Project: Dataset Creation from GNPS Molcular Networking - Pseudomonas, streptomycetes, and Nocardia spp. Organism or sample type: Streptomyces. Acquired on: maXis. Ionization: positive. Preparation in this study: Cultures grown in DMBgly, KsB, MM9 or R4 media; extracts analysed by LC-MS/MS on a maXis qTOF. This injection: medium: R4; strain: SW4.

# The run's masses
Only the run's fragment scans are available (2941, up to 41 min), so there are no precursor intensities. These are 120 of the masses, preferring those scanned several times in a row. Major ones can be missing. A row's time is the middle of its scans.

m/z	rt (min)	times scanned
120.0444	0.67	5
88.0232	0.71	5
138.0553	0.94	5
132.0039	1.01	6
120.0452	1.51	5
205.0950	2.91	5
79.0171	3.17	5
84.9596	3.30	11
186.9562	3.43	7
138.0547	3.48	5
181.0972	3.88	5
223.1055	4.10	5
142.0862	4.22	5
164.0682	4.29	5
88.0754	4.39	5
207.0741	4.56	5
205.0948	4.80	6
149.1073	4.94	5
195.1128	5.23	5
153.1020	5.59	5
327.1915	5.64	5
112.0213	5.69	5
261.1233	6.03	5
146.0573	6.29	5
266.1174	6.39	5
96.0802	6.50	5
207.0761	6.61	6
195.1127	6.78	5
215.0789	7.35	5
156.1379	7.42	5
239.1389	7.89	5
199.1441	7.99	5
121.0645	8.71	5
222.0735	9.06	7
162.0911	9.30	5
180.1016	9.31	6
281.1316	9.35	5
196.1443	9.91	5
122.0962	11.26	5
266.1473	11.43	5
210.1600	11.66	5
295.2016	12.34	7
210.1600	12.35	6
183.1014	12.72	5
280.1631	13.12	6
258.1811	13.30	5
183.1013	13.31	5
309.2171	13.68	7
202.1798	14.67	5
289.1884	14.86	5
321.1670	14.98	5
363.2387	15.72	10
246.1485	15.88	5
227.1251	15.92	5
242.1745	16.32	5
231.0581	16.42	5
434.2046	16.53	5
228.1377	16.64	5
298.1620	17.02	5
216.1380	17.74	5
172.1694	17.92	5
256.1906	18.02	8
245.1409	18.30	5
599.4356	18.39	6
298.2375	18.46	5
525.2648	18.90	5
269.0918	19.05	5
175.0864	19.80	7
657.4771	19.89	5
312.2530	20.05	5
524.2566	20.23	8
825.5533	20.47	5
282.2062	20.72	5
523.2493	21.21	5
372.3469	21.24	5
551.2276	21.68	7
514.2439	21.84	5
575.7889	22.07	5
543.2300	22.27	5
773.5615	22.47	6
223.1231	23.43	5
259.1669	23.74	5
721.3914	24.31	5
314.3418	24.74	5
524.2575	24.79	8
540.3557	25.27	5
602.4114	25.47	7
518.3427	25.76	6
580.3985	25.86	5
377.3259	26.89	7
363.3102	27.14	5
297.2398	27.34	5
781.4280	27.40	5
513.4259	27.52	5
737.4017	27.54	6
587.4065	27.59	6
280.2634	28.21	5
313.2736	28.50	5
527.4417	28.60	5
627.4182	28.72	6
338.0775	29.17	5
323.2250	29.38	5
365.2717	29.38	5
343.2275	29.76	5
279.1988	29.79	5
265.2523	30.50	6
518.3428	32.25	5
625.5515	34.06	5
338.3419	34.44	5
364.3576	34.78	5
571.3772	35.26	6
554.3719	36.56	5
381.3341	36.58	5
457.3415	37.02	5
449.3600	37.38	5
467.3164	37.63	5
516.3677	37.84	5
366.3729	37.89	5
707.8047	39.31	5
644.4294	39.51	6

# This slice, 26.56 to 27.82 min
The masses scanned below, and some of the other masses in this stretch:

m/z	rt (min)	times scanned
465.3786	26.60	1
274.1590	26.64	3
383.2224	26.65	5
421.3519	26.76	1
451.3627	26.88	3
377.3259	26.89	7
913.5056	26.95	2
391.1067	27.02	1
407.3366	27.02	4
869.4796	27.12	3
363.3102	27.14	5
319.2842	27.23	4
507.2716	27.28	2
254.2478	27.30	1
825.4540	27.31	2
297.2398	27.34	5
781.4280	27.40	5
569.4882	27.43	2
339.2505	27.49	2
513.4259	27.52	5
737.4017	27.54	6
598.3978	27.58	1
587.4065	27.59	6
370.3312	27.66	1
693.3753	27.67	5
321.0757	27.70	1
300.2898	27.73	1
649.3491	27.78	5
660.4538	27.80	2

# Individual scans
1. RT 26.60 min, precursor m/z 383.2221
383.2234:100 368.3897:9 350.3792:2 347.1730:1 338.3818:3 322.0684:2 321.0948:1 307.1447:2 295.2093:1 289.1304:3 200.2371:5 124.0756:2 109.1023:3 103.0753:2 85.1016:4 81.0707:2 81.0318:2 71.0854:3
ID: Fragments with one fitting formula: 124.0756 C7H10NO+, 103.0753 C5H11O2+, 85.1016 C6H13+, 71.0854 C5H11+.

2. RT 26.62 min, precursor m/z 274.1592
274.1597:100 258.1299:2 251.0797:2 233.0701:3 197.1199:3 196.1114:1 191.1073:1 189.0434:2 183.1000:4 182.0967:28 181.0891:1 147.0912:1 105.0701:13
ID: Ion C20H20N+, likely [M+H]+ of C20H19N; structure open. Likely class: Benzene and substituted derivatives.
Peaks: 274.1597 = precursor | 197.1199 = C14H15N+• | 182.0967 = C13H12N+ (C7H8 lost) | 105.0701 = C8H9+ (C12H11N lost)

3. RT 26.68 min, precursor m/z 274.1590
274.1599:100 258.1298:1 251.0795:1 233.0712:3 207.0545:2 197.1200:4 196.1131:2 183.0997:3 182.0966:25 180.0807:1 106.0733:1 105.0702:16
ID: Ion C20H20N+, likely [M+H]+ of C20H19N; structure open.
Peaks: 274.1599 = precursor | 197.1200 = C14H15N+• | 196.1131 = C14H14N+ (C6H6 lost) | 182.0966 = C13H12N+ (C7H8 lost) | 180.0807 = C13H10N+ (C7H10 lost) | 105.0702 = C8H9+ (C12H11N lost)

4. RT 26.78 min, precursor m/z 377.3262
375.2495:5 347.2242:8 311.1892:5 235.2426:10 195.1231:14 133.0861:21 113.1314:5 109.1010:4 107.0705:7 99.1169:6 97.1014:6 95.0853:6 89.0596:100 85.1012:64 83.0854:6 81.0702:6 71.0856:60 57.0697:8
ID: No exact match. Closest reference: 3,6,9,12-Tetraoxatetracosan-1-ol, CCCCCCCCCCCCOCCOCCOCCOCCO ([M+H]+ 363.3105), shifted by +14.0157 (+CH2). Likely C21H44O5, observed as [M+H]+. The formula is firmer than the structure.
Peaks: 195.1231 = C8H19O5+ (C13H26 lost) | 107.0705 = C4H11O3+ | 99.1169 = C7H15+ | 97.1014 = C7H13+ | 85.1012 = C6H13+ | 83.0854 = C6H11+ | 71.0856 = C5H11+ | 57.0697 = C4H9+

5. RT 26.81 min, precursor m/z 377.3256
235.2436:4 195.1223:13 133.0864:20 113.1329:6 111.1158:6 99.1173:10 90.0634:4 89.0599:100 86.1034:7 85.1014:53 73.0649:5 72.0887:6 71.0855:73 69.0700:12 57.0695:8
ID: Level 3: related to the [M+H]+ ion of 3,6,9,12-Tetraoxatetracosan-1-ol, CCCCCCCCCCCCOCCOCCOCCOCCO, with +CH2 (+14.0157 Da). Ion C21H45O5+, neutral C21H44O5. The link is tentative.
Peaks: 195.1223 = C8H19O5+ (C13H26 lost) | 113.1329 = C8H17+ | 99.1173 = C7H15+ | 85.1014 = C6H13+ | 73.0649 = C4H9O+ | 71.0855 = C5H11+ | 69.0700 = C5H9+ | 57.0695 = C4H9+

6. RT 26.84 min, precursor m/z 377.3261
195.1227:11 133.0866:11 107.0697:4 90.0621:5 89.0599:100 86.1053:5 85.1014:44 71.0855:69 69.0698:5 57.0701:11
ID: Ion C21H45O5+, likely [M+H]+ of C21H44O5; structure open.
Peaks: 195.1227 = C8H19O5+ (C13H26 lost) | 107.0697 = C4H11O3+ | 85.1014 = C6H13+ | 71.0855 = C5H11+ | 69.0698 = C5H9+ | 57.0701 = C4H9+
Structure candidates for C21H44O5 [M+H]+, most likely first: 2-[2-[2-(2-tridecoxyethoxy)ethoxy]ethoxy]ethanol, CCCCCCCCCCCCCOCCOCCOCCOCCO: 0.57 | not listed: 0.43

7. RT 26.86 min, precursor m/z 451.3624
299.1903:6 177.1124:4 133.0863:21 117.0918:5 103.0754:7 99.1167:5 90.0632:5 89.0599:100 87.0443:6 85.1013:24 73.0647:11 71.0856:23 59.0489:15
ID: Ion C24H51O7+, likely [M+H]+ of C24H50O7; structure open.
Peaks: 117.0918 = C6H13O2+ | 103.0754 = C5H11O2+ | 99.1167 = C7H15+ | 87.0443 = C4H7O2+ | 85.1013 = C6H13+ | 73.0647 = C4H9O+ | 71.0856 = C5H11+ | 59.0489 = C3H7O+
Structure candidates for C24H50O7 [M+H]+, most likely first: Hexaethylene glycol monododecyl ether, CCCCCCCCCCCCOCCOCCOCCOCCOCCOCCO: 0.15 | not listed: 0.85

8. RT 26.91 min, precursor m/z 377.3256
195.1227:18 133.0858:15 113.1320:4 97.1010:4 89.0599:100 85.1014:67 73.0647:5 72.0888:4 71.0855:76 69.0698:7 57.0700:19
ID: Ion C21H45O5+, likely [M+H]+ of C21H44O5; structure open.
Peaks: 195.1227 = C8H19O5+ (C13H26 lost) | 113.1320 = C8H17+ | 97.1010 = C7H13+ | 85.1014 = C6H13+ | 73.0647 = C4H9O+ | 71.0855 = C5H11+ | 69.0698 = C5H9+ | 57.0700 = C4H9+
Structure candidates for C21H44O5 [M+H]+, most likely first: 2-[2-[2-(2-tridecoxyethoxy)ethoxy]ethoxy]ethanol, CCCCCCCCCCCCCOCCOCCOCCOCCO: 0.57 | not listed: 0.43

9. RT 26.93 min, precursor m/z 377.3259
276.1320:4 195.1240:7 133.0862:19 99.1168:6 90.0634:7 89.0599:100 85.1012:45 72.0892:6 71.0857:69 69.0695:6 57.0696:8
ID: Ion C21H45O5+, likely [M+H]+ of C21H44O5; structure open.
Peaks: 195.1240 = C8H19O5+ (C13H26 lost) | 99.1168 = C7H15+ | 85.1012 = C6H13+ | 71.0857 = C5H11+ | 69.0695 = C5H9+ | 57.0696 = C4H9+
Structure candidates for C21H44O5 [M+H]+, most likely first: 2-[2-[2-(2-tridecoxyethoxy)ethoxy]ethoxy]ethanol, CCCCCCCCCCCCCOCCOCCOCCOCCO: 0.57 | not listed: 0.43

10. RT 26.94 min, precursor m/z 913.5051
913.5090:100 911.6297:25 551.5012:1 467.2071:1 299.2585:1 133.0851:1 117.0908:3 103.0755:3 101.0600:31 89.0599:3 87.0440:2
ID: Fragments with one fitting formula: 117.0908 C6H13O2+, 103.0755 C5H11O2+, 101.0600 C5H9O2+, 89.0599 C4H9O2+, 87.0440 C4H7O2+.

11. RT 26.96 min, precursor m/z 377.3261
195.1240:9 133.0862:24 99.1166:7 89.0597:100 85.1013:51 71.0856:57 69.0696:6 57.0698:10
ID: Ion C21H45O5+, likely [M+H]+ of C21H44O5; structure open. Likely class: Organooxygen compounds.
Peaks: 195.1240 = C8H19O5+ (C13H26 lost) | 99.1166 = C7H15+ | 85.1013 = C6H13+ | 71.0856 = C5H11+ | 69.0696 = C5H9+ | 57.0698 = C4H9+
Structure candidates for C21H44O5 [M+H]+, most likely first: 2-[2-[2-(2-tridecoxyethoxy)ethoxy]ethoxy]ethanol, CCCCCCCCCCCCCOCCOCCOCCOCCO: 0.57 | not listed: 0.43

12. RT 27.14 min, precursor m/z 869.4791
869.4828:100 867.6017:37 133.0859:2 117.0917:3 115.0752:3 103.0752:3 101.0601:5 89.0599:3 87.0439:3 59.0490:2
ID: Fragments with one fitting formula: 133.0859 C6H13O3+, 117.0917 C6H13O2+, 115.0752 C6H11O2+, 103.0752 C5H11O2+, 101.0601 C5H9O2+, 89.0599 C4H9O2+, 87.0439 C4H7O2+, 59.0490 C3H7O+.

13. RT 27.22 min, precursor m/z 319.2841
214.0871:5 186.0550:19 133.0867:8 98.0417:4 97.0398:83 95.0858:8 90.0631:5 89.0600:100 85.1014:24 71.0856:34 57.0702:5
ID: [M+H]+ of C18H38O4; probably Triethylene Glycol Monododecyl Ether, CCCCCCCCCCCCOCCOCCOCCO or a near isomer.
Peaks: 95.0858 = C7H11+ | 85.1014 = C6H13+ | 71.0856 = C5H11+ | 57.0702 = C4H9+
Structure candidates for C18H38O4 [M+H]+, most likely first: Triethylene Glycol Monododecyl Ether, CCCCCCCCCCCCOCCOCCOCCO: 0.15 | not listed: 0.85

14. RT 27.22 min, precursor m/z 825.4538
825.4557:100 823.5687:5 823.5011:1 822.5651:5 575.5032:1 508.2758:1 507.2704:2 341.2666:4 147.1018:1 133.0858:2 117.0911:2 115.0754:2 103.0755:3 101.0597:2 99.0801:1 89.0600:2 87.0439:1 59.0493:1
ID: Fragments with one fitting formula: 147.1018 C7H15O3+, 133.0858 C6H13O3+, 117.0911 C6H13O2+, 115.0754 C6H11O2+, 103.0755 C5H11O2+, 101.0597 C5H9O2+, 89.0600 C4H9O2+, 87.0439 C4H7O2+, 59.0493 C3H7O+.

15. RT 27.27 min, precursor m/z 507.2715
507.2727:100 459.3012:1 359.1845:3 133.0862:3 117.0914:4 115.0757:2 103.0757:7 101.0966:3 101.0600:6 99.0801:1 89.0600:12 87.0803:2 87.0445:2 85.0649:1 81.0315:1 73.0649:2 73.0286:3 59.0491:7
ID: [M+Na]+ of C29H40O6; best candidate, uncertain: CCCc1ccc(C2OC(C(O)CO)C3OC(c4ccc(CCC)cc4)OC(CCC)C3O2)cc1. This ion alone may not settle the call.
Peaks: 507.2727 = precursor | 117.0914 = C6H13O2+ | 115.0757 = C6H11O2+ | 103.0757 = C5H11O2+ | 101.0966 = C6H13O+ | 101.0600 = C5H9O2+ | 99.0801 = C6H11O+ | 87.0803 = C5H11O+ | 87.0445 = C4H7O2+ | 85.0649 = C5H9O+ | 81.0315 = C3H6NaO+ | 73.0649 = C4H9O+ | 73.0286 = C3H5O2+ | 59.0491 = C3H7O+

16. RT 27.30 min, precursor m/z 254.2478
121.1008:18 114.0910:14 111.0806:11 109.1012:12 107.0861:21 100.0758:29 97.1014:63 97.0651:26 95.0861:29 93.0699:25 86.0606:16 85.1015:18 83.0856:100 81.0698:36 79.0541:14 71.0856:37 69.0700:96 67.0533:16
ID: Ion formula C16H32NO+; adduct and structure open.
Peaks: 121.1008 = C9H13+ | 114.0910 = C6H12NO+ (C10H20 lost) | 111.0806 = C7H11O+ (C9H21N lost) | 109.1012 = C8H13+ (C8H19NO lost) | 107.0861 = C8H11+ | 100.0758 = C5H10NO+ (C11H22 lost) | 97.1014 = C7H13+ (C9H19NO lost) | 97.0651 = C6H9O+ (C10H23N lost) | 95.0861 = C7H11+ (C9H21NO lost) | 93.0699 = C7H9+ | 86.0606 = C4H8NO+ (C12H24 lost) | 85.1015 = C6H13+ (C10H19NO lost) | 83.0856 = C6H11+ (C10H21NO lost) | 81.0698 = C6H9+ (C10H23NO lost) | 79.0541 = C6H7+ | 71.0856 = C5H11+ (C11H21NO lost) | 69.0700 = C5H9+ (C11H23NO lost)

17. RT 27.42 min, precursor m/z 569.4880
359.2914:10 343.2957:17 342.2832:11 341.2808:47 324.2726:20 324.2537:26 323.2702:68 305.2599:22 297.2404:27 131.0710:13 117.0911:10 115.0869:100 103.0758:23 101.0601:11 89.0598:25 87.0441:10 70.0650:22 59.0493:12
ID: Ion C33H65N2O5+, likely [M+H]+ of C33H64N2O5; structure open.
Peaks: 359.2914 = C19H39N2O4+ | 343.2957 = C19H39N2O3+ | 341.2808 = C19H37N2O3+ | 324.2537 = C19H34NO3+ | 323.2702 = C19H35N2O2+ | 305.2599 = C19H33N2O+ | 131.0710 = C6H11O3+ | 115.0869 = C5H11N2O+ | 103.0758 = C5H11O2+ | 101.0601 = C5H9O2+ | 87.0441 = C4H7O2+ | 70.0650 = C4H8N+ | 59.0493 = C3H7O+
Structure candidates for C33H64N2O5 [M+H]+, most likely first: CCCCCCCCCCCCCC(=O)OC(CCCCCC)CCCCCCC(=O)NC(CCCN)C(=O)O: 0.25 | CCCCCCCCCCCCCC(=O)OC(CCCCCCCCCCC)CC(=O)NC(CCCN)C(=O)O (in silico): 0.05 | not listed: 0.70

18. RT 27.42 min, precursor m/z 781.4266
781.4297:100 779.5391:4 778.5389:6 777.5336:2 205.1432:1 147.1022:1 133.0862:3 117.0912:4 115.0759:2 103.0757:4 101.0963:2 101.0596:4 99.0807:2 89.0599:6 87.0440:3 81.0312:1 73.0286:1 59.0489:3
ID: Fragments with one fitting formula: 147.1022 C7H15O3+, 133.0862 C6H13O3+, 117.0912 C6H13O2+, 115.0759 C6H11O2+, 103.0757 C5H11O2+, 101.0963 C6H13O+, 101.0596 C5H9O2+, 99.0807 C6H11O+, 89.0599 C4H9O2+, 87.0440 C4H7O2+, 73.0286 C3H5O2+, 59.0489 C3H7O+.

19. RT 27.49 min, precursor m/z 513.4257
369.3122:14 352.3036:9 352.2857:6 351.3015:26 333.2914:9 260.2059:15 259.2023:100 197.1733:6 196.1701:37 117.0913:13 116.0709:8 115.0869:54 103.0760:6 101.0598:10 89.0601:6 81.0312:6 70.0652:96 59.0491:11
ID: Ion C29H57N2O5+, likely [M+H]+ of C29H56N2O5; structure open.
Peaks: 369.3122 = C21H41N2O3+ (C8H16O2 lost) | 352.2857 = C21H38NO3+ (C8H19NO2 lost) | 351.3015 = C21H39N2O2+ (C8H18O3 lost) | 259.2023 = C13H27N2O3+ | 196.1701 = C12H22NO+ | 116.0709 = C5H10NO2+ | 115.0869 = C5H11N2O+ | 103.0760 = C5H11O2+ | 101.0598 = C5H9O2+ | 70.0652 = C4H8N+ | 59.0491 = C3H7O+

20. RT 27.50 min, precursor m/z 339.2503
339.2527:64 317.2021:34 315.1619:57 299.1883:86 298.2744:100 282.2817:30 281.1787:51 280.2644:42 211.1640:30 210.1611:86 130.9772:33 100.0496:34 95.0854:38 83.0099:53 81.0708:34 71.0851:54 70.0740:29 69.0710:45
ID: Fragments with one fitting formula: 95.0854 C7H11+, 71.0851 C5H11+.

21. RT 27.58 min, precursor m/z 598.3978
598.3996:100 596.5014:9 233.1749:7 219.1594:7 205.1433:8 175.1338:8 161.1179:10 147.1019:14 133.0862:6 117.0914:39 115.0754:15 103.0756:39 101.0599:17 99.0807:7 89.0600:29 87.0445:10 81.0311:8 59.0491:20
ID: Fragments with one fitting formula: 161.1179 C8H17O3+, 147.1019 C7H15O3+, 133.0862 C6H13O3+, 117.0914 C6H13O2+, 115.0754 C6H11O2+, 103.0756 C5H11O2+, 101.0599 C5H9O2+, 99.0807 C6H11O+, 89.0600 C4H9O2+, 87.0445 C4H7O2+, 59.0491 C3H7O+.

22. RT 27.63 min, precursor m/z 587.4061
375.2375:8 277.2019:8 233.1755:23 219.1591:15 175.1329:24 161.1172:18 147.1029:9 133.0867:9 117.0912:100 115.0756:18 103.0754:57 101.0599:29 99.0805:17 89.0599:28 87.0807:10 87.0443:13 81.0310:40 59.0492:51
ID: Candidate ion formulas, none certain: C32H60O7P+ 0.51; C34H55N2O6+ 0.12. If right, neutral C32H59O7P, [M+H]+. Assuming C32H60O7P+: assigned ions: 233.1755 C12H25O4+, 219.1591 C11H23O4+, 175.1329 C9H19O3+, 161.1172 C8H17O3+, 117.0912 C6H13O2+, 115.0756 C6H11O2+, 103.0754 C5H11O2+, 101.0599 C5H9O2+, 99.0805 C6H11O+, 87.0807 C5H11O+, 87.0443 C4H7O2+, 59.0492 C3H7O+.

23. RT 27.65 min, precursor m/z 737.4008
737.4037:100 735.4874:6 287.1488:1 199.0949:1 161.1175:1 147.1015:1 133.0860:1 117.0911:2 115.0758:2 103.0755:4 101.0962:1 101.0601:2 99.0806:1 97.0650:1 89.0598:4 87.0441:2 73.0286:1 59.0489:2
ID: Fragments with one fitting formula: 161.1175 C8H17O3+, 147.1015 C7H15O3+, 133.0860 C6H13O3+, 117.0911 C6H13O2+, 115.0758 C6H11O2+, 103.0755 C5H11O2+, 101.0962 C6H13O+, 101.0601 C5H9O2+, 99.0806 C6H11O+, 97.0650 C6H9O+, 89.0598 C4H9O2+, 87.0441 C4H7O2+, 73.0286 C3H5O2+, 59.0489 C3H7O+.

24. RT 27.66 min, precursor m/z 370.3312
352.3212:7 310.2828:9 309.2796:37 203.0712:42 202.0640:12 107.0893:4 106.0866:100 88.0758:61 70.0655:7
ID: Probably FA 18:1 amide of diethanolamine, C22H43NO3, as [M+H]+.
Peaks: 352.3212 = C22H42NO2+ (H2O lost) | 309.2796 = C20H37O2+ (C2H7NO lost) | 106.0866 = C4H12NO2+ | 88.0758 = C4H10NO+ | 70.0655 = C4H8N+

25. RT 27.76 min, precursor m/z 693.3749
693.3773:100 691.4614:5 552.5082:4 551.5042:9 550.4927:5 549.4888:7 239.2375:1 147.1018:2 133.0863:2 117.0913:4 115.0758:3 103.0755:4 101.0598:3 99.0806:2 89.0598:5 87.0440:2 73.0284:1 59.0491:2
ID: Fragments with one fitting formula: 147.1018 C7H15O3+, 133.0863 C6H13O3+, 117.0913 C6H13O2+, 115.0758 C6H11O2+, 103.0755 C5H11O2+, 101.0598 C5H9O2+, 99.0806 C6H11O+, 89.0598 C4H9O2+, 87.0440 C4H7O2+, 73.0284 C3H5O2+, 59.0491 C3H7O+.

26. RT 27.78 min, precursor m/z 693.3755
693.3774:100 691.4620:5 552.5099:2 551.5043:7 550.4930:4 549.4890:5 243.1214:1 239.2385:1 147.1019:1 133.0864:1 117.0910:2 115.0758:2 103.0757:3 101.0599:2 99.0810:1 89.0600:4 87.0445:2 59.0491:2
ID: Fragments with one fitting formula: 147.1019 C7H15O3+, 133.0864 C6H13O3+, 117.0910 C6H13O2+, 115.0758 C6H11O2+, 103.0757 C5H11O2+, 101.0599 C5H9O2+, 99.0810 C6H11O+, 89.0600 C4H9O2+, 87.0445 C4H7O2+, 59.0491 C3H7O+.

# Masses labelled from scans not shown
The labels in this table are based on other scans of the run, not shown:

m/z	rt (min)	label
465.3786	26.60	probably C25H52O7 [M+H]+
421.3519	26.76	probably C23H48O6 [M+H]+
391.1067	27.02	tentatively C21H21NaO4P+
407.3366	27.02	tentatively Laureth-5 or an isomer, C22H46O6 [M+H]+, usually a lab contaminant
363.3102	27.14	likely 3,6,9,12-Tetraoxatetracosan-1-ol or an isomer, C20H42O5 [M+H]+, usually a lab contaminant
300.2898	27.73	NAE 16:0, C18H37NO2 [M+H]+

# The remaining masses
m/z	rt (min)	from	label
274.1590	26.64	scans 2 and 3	probably C20H19N [M+H]+
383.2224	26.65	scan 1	unknown
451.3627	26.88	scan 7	probably C24H50O7 [M+H]+
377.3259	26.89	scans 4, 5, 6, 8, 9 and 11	probably C21H44O5 [M+H]+
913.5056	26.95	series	probably an ethoxylated polymer, one of a series 44.026 Da apart in neutral mass
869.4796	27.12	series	probably an ethoxylated polymer, one of a series 44.026 Da apart in neutral mass
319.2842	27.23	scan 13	likely Triethylene Glycol Monododecyl Ether or an isomer, C18H38O4 [M+H]+, usually a lab contaminant
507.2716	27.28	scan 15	tentatively CCCc1ccc(C2OC(C(O)CO)C3OC(c4ccc(CCC)cc4)OC(CCC)C3O2)cc1, C29H40O6 [M+Na]+
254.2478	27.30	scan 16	C16H32NO+
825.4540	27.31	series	probably an ethoxylated polymer, one of a series 44.026 Da apart in neutral mass
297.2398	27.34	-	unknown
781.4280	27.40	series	probably an ethoxylated polymer, one of a series 44.026 Da apart in neutral mass
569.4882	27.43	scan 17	probably C33H64N2O5 [M+H]+
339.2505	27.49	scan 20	unknown
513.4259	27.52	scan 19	probably C29H56N2O5 [M+H]+
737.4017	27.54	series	probably an ethoxylated polymer, one of a series 44.026 Da apart in neutral mass
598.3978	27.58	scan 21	unknown
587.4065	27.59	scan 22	unknown
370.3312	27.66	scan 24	likely FA 18:1 amide of diethanolamine, C22H43NO3 [M+H]+, usually a lab contaminant
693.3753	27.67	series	probably an ethoxylated polymer, one of a series 44.026 Da apart in neutral mass
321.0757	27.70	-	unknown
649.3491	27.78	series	probably an ethoxylated polymer, one of a series 44.026 Da apart in neutral mass
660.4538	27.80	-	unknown